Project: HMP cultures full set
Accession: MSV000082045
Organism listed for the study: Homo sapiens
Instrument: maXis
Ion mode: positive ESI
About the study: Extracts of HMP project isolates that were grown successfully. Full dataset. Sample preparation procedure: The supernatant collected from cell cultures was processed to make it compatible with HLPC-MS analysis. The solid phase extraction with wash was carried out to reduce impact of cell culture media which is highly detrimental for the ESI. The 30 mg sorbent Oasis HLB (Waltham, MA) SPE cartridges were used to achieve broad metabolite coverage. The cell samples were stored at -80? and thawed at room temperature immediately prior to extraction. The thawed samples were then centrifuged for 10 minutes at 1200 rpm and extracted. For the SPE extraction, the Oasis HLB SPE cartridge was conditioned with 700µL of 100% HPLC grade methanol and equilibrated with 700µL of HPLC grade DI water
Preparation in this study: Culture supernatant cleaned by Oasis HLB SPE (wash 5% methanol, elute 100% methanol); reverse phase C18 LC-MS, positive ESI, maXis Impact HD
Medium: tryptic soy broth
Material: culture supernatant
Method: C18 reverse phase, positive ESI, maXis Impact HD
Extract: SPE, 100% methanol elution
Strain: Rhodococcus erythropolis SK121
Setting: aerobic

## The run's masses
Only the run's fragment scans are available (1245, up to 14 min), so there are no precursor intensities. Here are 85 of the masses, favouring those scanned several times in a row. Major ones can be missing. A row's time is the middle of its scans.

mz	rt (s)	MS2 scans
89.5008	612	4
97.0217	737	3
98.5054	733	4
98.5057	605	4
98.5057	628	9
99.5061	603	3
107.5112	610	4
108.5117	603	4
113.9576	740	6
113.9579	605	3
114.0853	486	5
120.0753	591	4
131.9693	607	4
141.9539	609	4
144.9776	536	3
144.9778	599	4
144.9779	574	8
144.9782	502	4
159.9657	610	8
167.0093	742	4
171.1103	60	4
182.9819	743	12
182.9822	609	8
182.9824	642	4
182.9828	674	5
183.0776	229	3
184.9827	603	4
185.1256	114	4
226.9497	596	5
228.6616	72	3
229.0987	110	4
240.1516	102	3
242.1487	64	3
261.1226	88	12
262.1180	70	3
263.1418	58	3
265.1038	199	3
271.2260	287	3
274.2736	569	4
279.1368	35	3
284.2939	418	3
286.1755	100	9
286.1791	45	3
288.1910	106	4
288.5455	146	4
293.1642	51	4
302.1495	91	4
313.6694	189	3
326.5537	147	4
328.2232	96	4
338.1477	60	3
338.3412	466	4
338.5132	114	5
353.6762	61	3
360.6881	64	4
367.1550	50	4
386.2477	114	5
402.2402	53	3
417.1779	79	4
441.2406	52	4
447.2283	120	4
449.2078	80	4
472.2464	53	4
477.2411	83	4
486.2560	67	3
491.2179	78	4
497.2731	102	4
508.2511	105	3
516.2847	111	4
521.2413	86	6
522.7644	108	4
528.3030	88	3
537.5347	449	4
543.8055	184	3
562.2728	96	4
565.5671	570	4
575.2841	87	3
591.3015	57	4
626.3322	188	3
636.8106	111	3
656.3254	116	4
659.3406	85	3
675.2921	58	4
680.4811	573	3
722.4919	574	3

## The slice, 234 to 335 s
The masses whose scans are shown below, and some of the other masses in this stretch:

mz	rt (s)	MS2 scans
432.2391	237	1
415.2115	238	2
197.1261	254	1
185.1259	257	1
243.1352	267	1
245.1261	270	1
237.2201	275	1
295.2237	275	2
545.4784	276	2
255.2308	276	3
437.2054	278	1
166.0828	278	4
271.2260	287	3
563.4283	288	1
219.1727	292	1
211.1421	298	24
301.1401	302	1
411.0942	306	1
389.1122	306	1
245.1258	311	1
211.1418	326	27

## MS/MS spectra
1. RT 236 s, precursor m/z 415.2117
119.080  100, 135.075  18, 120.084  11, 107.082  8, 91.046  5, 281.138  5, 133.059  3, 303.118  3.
Tentative composition C24H31O6+. This scan alone may not settle the call. Some main peaks are unassigned, so the spectrum may be mixed.

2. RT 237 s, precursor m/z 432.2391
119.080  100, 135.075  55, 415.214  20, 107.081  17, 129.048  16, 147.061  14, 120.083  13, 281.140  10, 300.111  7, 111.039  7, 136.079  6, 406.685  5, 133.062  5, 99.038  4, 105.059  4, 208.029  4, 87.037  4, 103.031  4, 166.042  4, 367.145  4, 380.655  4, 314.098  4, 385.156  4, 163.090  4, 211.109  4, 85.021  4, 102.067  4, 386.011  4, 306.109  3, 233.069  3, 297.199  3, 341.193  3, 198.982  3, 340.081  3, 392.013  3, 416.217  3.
Tentative composition C24H34NO6+.

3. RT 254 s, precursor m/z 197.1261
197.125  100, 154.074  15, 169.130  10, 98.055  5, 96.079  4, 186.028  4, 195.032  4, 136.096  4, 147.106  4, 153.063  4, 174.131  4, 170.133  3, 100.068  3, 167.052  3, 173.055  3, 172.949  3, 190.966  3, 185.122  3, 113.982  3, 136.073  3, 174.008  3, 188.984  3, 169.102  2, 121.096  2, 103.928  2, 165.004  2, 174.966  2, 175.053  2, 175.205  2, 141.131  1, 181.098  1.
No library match. No formula scored well. Precursor loses CO to 169.130. Fragments with one fitting formula: 136.096 C5H14NO3+, 121.096 C4H13N2O2+.

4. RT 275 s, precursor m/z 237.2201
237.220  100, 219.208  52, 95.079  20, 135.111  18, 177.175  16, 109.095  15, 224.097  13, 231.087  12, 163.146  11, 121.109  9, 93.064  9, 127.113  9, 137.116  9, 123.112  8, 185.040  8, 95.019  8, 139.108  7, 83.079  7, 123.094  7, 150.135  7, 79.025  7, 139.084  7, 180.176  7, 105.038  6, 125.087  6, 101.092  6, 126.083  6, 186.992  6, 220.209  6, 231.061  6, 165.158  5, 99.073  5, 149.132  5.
Tentative composition C16H29O+.

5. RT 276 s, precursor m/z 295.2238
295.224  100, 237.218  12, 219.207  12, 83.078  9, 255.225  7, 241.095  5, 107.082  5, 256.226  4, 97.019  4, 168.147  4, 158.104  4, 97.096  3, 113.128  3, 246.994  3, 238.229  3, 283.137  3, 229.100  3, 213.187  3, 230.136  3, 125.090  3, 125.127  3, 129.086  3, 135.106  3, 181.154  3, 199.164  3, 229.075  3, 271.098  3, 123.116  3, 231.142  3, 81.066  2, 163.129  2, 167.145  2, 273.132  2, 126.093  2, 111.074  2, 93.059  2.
Tentative composition C16H32NaO3+.

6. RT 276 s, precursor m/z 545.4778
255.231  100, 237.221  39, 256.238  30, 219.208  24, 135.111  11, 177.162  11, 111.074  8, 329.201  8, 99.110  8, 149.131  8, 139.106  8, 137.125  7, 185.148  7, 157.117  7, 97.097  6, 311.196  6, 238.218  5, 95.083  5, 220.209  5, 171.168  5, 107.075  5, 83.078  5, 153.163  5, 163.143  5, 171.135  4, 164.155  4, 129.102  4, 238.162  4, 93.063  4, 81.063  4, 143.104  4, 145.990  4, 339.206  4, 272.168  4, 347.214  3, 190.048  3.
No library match. Formula candidates: C32H65O6+ 0.37. Fragments with one fitting formula: 135.111 C5H15N2O2+.

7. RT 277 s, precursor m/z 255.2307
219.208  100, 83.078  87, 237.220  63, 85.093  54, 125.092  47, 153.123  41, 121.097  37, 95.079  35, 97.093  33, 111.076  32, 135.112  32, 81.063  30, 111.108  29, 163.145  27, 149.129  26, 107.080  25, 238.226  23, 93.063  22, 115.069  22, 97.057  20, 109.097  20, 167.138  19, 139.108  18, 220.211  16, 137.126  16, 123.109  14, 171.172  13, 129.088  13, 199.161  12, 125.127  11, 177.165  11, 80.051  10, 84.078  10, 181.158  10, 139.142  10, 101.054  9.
Tentative composition C16H31O2+. Some main peaks are unassigned, so the spectrum may be mixed.

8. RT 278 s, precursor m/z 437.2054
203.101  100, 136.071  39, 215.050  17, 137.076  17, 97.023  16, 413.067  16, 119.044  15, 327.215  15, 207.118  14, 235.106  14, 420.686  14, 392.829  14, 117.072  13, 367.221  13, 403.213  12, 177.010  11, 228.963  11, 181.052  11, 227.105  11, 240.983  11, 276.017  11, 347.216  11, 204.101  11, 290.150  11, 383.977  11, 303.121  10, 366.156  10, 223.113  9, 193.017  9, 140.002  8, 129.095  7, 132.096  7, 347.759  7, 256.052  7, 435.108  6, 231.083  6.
Likely formula C20H28N4O7 ([M+H]+, ion C20H29N4O7+). This scan alone may not settle the call.
Structure candidates for C20H28N4O7 [M+H]+, most likely first: CC(N)C(=O)NC(Cc1ccc(O)cc1)C(=O)N1CCCC1C(=O)NC(CO)C(=O)O (in silico), p=0.15; something else, p=0.85
Peak assignments: 366.156 C18H24NO7+; 290.150 C15H20N3O3+; 235.106 C12H15N2O3+; 227.105 C15H15O2+; 223.113 C16H15O+; 204.101 C12H14NO2+; 203.101 C8H15N2O4+; 181.052 C12H7NO+•; 136.071 C3H10N3O3+; 119.044 C3H7N2O3+

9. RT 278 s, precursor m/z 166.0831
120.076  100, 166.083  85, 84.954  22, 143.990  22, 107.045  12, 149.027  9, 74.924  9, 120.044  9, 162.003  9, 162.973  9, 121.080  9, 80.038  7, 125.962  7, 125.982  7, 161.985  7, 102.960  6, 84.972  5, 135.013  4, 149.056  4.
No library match. Formula candidates: C4H12N3O4+ 0.14.

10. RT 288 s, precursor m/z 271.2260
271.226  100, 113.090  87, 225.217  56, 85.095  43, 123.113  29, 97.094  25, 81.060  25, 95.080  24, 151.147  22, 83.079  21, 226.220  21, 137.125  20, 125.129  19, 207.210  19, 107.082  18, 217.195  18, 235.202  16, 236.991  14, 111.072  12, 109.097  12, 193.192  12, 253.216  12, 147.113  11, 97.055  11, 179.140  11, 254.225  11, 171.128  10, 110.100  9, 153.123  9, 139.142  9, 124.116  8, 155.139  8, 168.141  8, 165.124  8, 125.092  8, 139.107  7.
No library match. No formula scored well. Precursor loses H2O to 253.216, 3 H2O to 217.195, CH2O2 + H2O to 207.210.

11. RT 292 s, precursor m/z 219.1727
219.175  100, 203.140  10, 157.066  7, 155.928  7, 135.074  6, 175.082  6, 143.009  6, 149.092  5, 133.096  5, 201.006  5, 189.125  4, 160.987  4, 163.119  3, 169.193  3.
Tentative composition C15H23O+. This scan alone may not settle the call.

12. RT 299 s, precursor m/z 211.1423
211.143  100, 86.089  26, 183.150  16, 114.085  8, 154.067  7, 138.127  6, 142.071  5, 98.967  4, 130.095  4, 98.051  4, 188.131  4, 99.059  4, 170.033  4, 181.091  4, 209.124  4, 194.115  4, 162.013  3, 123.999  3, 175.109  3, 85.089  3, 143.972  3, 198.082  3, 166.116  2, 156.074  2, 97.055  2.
Ion formula C11H19N2O2+; adduct and structure open. This scan alone may not settle the call.

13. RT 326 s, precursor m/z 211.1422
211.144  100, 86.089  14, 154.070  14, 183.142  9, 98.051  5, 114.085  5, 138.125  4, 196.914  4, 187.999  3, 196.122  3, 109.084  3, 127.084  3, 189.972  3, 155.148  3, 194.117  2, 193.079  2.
Ion formula C11H19N2O2+; adduct and structure open. This scan alone may not settle the call.

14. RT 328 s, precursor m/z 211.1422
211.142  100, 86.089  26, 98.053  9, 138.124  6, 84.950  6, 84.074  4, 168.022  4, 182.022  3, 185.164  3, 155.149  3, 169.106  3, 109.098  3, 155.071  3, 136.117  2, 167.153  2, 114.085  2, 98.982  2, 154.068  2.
Tentative composition C11H19N2O2+. This scan alone may not settle the call.

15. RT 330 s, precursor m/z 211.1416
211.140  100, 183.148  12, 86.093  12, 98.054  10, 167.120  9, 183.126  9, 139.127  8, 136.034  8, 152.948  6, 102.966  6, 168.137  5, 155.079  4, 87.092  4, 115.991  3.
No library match. No formula scored well. Precursor loses HNCO to 168.137, C4H8 to 155.079. Fragments with one fitting formula: 87.092 C4H11N2+.

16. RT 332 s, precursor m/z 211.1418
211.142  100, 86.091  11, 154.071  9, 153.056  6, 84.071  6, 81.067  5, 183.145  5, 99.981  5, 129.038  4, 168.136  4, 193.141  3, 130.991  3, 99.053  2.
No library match. No formula scored well. Precursor loses CO to 183.145, HNCO to 168.136.

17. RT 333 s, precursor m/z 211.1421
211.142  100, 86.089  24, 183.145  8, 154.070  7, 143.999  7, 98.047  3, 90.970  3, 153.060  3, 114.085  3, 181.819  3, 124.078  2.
Ion formula C11H19N2O2+; adduct and structure open. This scan alone may not settle the call.

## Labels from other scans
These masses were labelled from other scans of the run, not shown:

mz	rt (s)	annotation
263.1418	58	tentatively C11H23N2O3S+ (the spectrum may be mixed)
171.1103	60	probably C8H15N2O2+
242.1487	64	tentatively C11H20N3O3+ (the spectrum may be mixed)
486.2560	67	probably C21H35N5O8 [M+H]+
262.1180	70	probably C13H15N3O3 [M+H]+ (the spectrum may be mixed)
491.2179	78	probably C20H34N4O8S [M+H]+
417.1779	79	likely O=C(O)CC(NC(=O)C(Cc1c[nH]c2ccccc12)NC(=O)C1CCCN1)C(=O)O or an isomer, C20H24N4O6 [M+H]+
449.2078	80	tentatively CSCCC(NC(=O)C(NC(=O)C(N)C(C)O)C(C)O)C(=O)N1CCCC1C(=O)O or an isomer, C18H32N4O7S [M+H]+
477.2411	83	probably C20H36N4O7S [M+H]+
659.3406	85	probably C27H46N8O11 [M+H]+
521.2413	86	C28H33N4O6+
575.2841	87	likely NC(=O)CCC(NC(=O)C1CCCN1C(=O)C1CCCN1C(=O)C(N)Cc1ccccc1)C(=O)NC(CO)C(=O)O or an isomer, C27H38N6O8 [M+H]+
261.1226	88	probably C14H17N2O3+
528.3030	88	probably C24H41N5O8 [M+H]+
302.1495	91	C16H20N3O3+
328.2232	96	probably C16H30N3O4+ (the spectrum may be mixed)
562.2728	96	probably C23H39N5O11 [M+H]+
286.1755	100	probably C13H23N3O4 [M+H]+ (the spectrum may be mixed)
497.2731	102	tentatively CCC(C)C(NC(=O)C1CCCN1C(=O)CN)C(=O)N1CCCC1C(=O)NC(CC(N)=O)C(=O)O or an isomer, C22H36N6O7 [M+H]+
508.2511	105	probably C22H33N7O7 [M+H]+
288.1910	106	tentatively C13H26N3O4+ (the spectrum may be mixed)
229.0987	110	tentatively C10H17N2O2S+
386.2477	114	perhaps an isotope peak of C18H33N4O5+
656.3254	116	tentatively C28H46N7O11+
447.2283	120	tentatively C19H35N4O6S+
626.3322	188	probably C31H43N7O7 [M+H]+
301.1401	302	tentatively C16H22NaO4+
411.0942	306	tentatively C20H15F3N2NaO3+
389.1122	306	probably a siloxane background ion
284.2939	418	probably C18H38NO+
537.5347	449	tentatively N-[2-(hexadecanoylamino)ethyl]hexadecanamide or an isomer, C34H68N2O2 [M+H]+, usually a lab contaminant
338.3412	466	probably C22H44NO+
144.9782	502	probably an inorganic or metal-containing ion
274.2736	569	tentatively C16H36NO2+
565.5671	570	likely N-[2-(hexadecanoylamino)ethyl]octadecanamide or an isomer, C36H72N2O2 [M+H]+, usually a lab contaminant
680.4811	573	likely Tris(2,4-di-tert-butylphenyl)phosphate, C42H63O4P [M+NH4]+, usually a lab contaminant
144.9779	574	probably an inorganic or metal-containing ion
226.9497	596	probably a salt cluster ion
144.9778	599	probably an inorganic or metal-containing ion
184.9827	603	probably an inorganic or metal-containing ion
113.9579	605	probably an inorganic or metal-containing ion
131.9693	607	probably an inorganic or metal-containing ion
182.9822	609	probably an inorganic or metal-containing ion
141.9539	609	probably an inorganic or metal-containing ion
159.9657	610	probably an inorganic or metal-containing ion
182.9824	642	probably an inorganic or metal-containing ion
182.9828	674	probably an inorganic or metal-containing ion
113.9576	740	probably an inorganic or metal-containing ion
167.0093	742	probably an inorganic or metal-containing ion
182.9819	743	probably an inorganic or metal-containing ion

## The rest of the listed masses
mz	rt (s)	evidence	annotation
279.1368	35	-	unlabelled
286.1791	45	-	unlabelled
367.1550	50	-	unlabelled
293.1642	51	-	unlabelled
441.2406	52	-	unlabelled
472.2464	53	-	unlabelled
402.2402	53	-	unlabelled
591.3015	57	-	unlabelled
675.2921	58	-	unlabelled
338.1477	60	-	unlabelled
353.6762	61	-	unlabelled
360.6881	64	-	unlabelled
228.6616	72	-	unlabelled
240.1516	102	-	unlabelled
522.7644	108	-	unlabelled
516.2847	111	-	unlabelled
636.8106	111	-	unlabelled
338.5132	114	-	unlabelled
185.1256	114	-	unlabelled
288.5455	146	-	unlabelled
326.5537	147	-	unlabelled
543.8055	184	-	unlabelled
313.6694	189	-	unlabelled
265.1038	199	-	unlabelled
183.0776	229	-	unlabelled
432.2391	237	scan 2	tentatively C24H34NO6+
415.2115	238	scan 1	tentatively C24H31O6+ (the spectrum may be mixed)
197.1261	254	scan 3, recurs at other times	unlabelled (perhaps background, or a peak's tail)
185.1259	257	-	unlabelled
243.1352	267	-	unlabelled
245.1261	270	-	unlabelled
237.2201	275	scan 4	tentatively C16H29O+
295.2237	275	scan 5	tentatively C16H32NaO3+
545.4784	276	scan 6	unlabelled
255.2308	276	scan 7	tentatively C16H31O2+ (the spectrum may be mixed)
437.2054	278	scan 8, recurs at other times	probably C20H28N4O7 [M+H]+ (perhaps background, or a peak's tail)
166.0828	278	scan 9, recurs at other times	unlabelled (perhaps background, or a peak's tail)
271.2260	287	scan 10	unlabelled
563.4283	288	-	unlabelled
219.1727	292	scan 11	tentatively C15H23O+
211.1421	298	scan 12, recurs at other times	probably C11H19N2O2+ (perhaps background, or a peak's tail)
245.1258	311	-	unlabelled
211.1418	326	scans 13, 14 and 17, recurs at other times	probably C11H19N2O2+ (perhaps background, or a peak's tail)
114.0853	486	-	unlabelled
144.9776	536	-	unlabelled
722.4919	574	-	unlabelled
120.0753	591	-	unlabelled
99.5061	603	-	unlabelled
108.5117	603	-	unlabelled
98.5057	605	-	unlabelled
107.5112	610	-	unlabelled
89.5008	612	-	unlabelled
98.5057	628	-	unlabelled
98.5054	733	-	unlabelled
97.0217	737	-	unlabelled